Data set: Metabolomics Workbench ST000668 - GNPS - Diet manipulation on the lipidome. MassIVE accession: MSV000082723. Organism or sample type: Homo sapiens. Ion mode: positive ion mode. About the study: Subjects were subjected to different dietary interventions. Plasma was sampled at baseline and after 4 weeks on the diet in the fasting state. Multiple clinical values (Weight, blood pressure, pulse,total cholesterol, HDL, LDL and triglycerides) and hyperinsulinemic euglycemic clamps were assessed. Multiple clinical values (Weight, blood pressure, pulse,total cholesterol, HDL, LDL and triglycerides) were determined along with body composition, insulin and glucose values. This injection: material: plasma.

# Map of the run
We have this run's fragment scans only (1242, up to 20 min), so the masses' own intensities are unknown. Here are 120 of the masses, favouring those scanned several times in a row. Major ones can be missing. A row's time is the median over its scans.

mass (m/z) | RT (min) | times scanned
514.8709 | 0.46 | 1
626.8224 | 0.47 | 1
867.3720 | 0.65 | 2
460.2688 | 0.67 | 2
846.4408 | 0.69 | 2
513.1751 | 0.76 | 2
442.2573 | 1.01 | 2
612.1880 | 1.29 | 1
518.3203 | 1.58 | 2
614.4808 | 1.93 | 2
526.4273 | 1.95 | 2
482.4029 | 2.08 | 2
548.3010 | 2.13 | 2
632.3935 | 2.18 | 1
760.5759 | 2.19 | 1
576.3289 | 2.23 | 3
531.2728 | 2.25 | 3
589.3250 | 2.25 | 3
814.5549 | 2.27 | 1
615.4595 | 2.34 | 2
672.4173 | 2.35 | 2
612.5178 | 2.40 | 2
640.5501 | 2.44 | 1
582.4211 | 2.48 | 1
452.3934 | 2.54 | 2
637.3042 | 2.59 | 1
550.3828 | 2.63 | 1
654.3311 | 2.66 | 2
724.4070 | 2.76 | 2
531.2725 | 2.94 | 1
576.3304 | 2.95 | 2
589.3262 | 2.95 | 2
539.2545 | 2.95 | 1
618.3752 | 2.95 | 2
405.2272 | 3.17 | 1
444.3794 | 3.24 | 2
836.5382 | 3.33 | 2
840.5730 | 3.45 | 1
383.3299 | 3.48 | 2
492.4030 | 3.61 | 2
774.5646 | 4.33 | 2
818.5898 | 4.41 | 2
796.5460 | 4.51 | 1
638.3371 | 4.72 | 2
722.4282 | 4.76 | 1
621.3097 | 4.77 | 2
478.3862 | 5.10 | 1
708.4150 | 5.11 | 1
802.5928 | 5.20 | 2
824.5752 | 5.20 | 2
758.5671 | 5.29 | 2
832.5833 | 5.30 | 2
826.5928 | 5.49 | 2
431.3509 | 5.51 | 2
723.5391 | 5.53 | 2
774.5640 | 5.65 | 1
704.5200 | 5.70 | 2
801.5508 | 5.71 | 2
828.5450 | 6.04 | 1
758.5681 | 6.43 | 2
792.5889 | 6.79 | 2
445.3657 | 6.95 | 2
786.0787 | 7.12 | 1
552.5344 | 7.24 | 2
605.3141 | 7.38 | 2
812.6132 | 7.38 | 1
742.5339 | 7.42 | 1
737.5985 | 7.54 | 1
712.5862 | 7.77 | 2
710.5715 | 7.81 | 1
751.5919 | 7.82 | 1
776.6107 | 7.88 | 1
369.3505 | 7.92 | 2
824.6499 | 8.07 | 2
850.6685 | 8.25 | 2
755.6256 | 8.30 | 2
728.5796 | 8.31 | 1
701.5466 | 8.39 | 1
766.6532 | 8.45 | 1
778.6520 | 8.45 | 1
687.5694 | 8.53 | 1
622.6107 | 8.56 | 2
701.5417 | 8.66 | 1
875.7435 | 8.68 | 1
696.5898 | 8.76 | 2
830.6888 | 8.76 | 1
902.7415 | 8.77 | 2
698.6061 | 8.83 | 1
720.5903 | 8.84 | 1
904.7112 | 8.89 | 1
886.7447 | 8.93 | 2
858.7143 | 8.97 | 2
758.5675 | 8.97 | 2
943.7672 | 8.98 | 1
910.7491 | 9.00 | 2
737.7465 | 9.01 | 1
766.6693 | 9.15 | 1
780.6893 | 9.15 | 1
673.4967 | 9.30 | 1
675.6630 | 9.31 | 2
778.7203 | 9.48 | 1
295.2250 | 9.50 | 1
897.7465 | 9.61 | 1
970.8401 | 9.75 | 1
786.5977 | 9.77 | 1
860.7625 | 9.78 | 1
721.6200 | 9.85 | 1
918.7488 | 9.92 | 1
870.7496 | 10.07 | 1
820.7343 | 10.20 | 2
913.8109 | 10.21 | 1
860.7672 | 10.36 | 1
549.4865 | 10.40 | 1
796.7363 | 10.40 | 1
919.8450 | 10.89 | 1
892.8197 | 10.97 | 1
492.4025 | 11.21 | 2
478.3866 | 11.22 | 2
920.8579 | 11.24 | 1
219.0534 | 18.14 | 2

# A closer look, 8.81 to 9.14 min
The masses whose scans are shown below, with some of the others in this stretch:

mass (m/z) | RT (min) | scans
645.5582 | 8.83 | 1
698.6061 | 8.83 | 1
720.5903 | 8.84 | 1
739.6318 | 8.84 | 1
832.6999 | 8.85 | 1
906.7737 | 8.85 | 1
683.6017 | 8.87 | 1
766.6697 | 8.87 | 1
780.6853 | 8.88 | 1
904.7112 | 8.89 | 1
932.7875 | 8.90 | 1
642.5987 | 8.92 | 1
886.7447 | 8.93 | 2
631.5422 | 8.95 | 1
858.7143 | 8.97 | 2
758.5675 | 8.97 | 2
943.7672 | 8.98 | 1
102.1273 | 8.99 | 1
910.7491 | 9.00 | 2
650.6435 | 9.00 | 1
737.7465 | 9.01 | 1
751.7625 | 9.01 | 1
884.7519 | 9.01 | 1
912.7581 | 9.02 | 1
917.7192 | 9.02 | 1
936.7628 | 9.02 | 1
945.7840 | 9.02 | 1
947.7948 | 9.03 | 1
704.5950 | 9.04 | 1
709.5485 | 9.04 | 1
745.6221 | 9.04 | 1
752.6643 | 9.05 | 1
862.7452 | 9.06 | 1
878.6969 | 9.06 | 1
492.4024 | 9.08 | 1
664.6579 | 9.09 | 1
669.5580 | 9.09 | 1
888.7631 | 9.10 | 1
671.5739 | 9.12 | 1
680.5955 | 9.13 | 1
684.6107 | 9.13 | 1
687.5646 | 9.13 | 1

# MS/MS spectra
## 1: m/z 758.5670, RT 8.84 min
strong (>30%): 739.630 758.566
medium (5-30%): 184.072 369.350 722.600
Ion formula probably C42H81NO8P+.

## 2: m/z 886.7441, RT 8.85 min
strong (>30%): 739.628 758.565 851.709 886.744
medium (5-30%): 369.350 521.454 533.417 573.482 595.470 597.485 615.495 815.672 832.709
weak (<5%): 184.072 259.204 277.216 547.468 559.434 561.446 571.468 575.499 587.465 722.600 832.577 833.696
Ion formula C55H100NO7+; adduct and structure open. This scan alone may not settle the call.
Fragment ions:
  369.350 = C27H45+
  521.454 = C33H61O4+
  533.417 = C33H57O5+
  573.482 = C37H65O4+
  575.499 = C37H67O4+
  597.485 = C39H65O4+
  615.495 = C39H67O5+
  815.672 = C51H91O7+ loss of C4H9N
  832.709 = C52H96O7+•
  851.709 = C55H95O6+ loss of H2O + NH3
  886.744 = C55H100NO7+ precursor

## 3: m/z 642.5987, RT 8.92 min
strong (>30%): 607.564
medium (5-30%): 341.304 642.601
Ion formula probably C39H80NO5+.
Fragment ions:
  341.304 = C21H41O3+
  607.564 = C39H75O4+ loss of H2O + NH3
  642.601 = C39H80NO5+ precursor

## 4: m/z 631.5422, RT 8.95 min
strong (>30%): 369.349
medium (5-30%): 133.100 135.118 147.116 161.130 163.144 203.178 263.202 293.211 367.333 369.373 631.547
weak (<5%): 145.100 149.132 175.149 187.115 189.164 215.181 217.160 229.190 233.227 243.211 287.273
A weak lead: CE 17:4, C44H70O2, [M+H]+.
Fragment ions:
  133.100 = C10H13+
  147.116 = C11H15+
  189.164 = C14H21+
  203.178 = C15H23+
  287.273 = C21H35+
  367.333 = C27H43+
  369.349 = C27H45+
  369.373 = C24H49O2+
  631.547 = C44H71O2+ precursor

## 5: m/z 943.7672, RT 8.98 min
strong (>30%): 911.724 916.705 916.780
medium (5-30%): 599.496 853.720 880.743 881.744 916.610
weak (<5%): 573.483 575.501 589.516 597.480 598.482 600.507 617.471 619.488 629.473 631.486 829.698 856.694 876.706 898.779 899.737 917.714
Ion formula probably C57H103N2O8+. Another ion of the same compound would help confirm this.

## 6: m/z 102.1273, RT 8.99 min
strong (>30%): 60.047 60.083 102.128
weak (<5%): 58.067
Ion formula probably C6H16N+. Much of the strong signal is not assigned to this ion.

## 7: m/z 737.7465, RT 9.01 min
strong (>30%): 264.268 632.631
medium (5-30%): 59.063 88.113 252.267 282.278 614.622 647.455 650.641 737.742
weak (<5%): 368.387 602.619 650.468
Low-mass fragments fit 88.113 C5H14N+. Candidate ion formulas, none certain: C47H97N2O3+, score 0.18.

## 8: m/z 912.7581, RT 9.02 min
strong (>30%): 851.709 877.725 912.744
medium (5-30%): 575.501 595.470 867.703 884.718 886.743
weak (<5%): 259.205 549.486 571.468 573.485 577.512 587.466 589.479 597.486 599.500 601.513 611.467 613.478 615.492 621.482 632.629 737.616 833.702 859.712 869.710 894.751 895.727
Ion formula probably C57H102NO7+.
Fragment ions:
  549.486 = C35H65O4+
  573.485 = C37H65O4+
  575.501 = C37H67O4+
  595.470 = C39H63O4+
  597.486 = C39H65O4+
  599.500 = C39H67O4+
  601.513 = C39H69O4+
  851.709 = C55H95O6+ loss of C2H7NO
  867.703 = C55H95O7+ loss of C2H7N
  877.725 = C57H97O6+ loss of H2O + NH3
  886.743 = C55H100NO7+ loss of C2H2

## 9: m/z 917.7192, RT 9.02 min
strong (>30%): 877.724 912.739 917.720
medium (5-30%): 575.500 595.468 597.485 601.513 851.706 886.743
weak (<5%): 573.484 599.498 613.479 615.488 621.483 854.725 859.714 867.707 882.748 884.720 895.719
Ion formula probably C57H98NaO7+. Another ion of the same compound would help confirm this.

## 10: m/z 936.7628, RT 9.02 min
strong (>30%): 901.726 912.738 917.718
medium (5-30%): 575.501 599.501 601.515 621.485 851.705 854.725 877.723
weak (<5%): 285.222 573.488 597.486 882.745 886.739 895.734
Ion formula probably C59H102NO7+. This scan alone may not settle the call.

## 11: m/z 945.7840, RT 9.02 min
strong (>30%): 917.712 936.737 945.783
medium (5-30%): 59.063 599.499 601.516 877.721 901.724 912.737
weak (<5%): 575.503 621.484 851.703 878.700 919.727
Ion formula C57H105N2O8+; adduct and structure open. Another ion of the same compound would help confirm this.

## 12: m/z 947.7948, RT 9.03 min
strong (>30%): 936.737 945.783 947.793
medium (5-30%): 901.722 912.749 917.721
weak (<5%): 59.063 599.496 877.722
Ion formula probably C57H107N2O8+. Another ion of the same compound would help confirm this.

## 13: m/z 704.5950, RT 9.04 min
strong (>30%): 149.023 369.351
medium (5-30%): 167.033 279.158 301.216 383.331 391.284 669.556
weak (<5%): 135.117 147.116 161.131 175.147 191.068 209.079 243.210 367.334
Probably CE 20:5;O, C47H74O3, as [M+NH4]+.
Fragment ions:
  149.023 = C8H5O3+
  301.216 = C20H29O2+
  367.334 = C27H43+
  369.351 = C27H45+
  383.331 = C27H43O+
  391.284 = C27H37NO+•
  669.556 = C47H73O2+ loss of H2O + NH3

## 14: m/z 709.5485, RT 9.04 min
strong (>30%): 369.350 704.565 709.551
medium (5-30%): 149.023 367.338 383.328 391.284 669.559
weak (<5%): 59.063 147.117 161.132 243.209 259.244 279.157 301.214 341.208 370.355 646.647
Comes out with scan 13, and together they fit one molecule, C47H74O3, as [M+NH4]+ there and [M+Na]+ here. Probably CE 20:5;O, C47H74O3, as [M+Na]+. Another ion of the same compound would help confirm this.
Fragment ions:
  149.023 = C8H5O3+
  341.208 = C20H30NaO3+
  367.338 = C27H43+
  709.551 = C47H74NaO3+ precursor

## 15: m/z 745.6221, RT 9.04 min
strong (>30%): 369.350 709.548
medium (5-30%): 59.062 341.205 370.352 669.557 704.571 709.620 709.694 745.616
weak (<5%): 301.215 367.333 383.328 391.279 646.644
Ion formula probably C49H86KO2+. Much of the strong signal is not assigned to this ion.

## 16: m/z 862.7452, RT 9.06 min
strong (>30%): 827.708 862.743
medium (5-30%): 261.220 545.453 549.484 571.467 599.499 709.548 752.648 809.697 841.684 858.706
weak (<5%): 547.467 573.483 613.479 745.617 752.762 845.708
C53H100NO7+; most likely C53H96O7 as [M+NH4]+. No structure assigned.
Fragment ions:
  261.220 = C18H29O+
  545.453 = C35H61O4+
  549.484 = C35H65O4+
  573.483 = C37H65O4+
  809.697 = C53H93O5+ loss of 2 H2O + NH3
  827.708 = C53H95O6+ loss of H2O + NH3
  862.743 = C53H100NO7+ precursor

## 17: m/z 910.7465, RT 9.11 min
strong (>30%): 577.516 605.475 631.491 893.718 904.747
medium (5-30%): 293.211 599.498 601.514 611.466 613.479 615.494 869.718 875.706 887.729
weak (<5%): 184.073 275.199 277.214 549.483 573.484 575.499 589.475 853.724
Ion formula C55H101NNaO7+; adduct and structure open. Another ion of the same compound would help confirm this.
Fragment ions:
  293.211 = C18H29O3+
  611.466 = C37H64NaO5+
  893.718 = C55H98NaO7+ loss of NH3

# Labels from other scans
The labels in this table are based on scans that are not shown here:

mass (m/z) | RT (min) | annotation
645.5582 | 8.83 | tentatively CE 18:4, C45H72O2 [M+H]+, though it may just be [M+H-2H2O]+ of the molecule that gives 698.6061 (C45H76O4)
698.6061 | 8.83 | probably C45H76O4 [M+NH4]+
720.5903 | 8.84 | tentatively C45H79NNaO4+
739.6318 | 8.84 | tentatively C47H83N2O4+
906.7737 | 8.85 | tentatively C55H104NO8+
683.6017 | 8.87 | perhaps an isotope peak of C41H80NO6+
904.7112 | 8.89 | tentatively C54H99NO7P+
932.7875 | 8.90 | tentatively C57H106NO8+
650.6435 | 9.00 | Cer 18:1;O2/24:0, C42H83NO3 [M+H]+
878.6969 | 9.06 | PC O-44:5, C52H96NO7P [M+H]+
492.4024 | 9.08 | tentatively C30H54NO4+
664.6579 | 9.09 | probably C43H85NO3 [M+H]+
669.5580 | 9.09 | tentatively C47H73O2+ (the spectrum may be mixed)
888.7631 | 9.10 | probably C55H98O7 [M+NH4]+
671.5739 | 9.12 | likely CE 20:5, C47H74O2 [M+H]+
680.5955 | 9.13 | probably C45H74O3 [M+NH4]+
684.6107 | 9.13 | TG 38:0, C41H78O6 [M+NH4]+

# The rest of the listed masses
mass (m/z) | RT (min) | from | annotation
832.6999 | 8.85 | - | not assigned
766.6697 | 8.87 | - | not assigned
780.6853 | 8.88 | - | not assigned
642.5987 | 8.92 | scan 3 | tentatively C39H80NO5+
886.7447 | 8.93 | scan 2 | probably C55H100NO7+
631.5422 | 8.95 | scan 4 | tentatively CE 17:4, C44H70O2 [M+H]+
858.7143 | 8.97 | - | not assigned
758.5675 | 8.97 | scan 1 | tentatively C42H81NO8P+
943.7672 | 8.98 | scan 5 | tentatively C57H103N2O8+
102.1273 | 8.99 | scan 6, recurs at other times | tentatively C6H16N+ (the spectrum may be mixed) (perhaps background, or a peak's tail)
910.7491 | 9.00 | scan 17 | probably C55H101NNaO7+
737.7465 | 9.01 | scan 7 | not assigned
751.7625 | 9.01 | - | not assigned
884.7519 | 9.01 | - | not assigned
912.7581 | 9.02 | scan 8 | tentatively C57H102NO7+
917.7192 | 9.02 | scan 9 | tentatively C57H98NaO7+
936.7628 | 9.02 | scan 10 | tentatively C59H102NO7+
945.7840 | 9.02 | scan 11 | probably C57H105N2O8+
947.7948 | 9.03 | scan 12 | tentatively C57H107N2O8+
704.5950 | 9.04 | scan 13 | likely CE 20:5;O, C47H74O3 [M+NH4]+
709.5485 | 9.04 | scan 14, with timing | probably [M+Na]+ of the molecule that gives 704.5950 (likely CE 20:5;O)
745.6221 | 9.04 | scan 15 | tentatively C49H86KO2+ (the spectrum may be mixed)
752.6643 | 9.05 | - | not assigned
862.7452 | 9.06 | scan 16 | probably C53H96O7 [M+NH4]+
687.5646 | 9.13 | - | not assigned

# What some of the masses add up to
- At 9.04 min, 2 masses probably come from one molecule, likely CE 20:5;O (C47H74O3): 704.5950 [M+NH4]+ and 709.5485 [M+Na]+.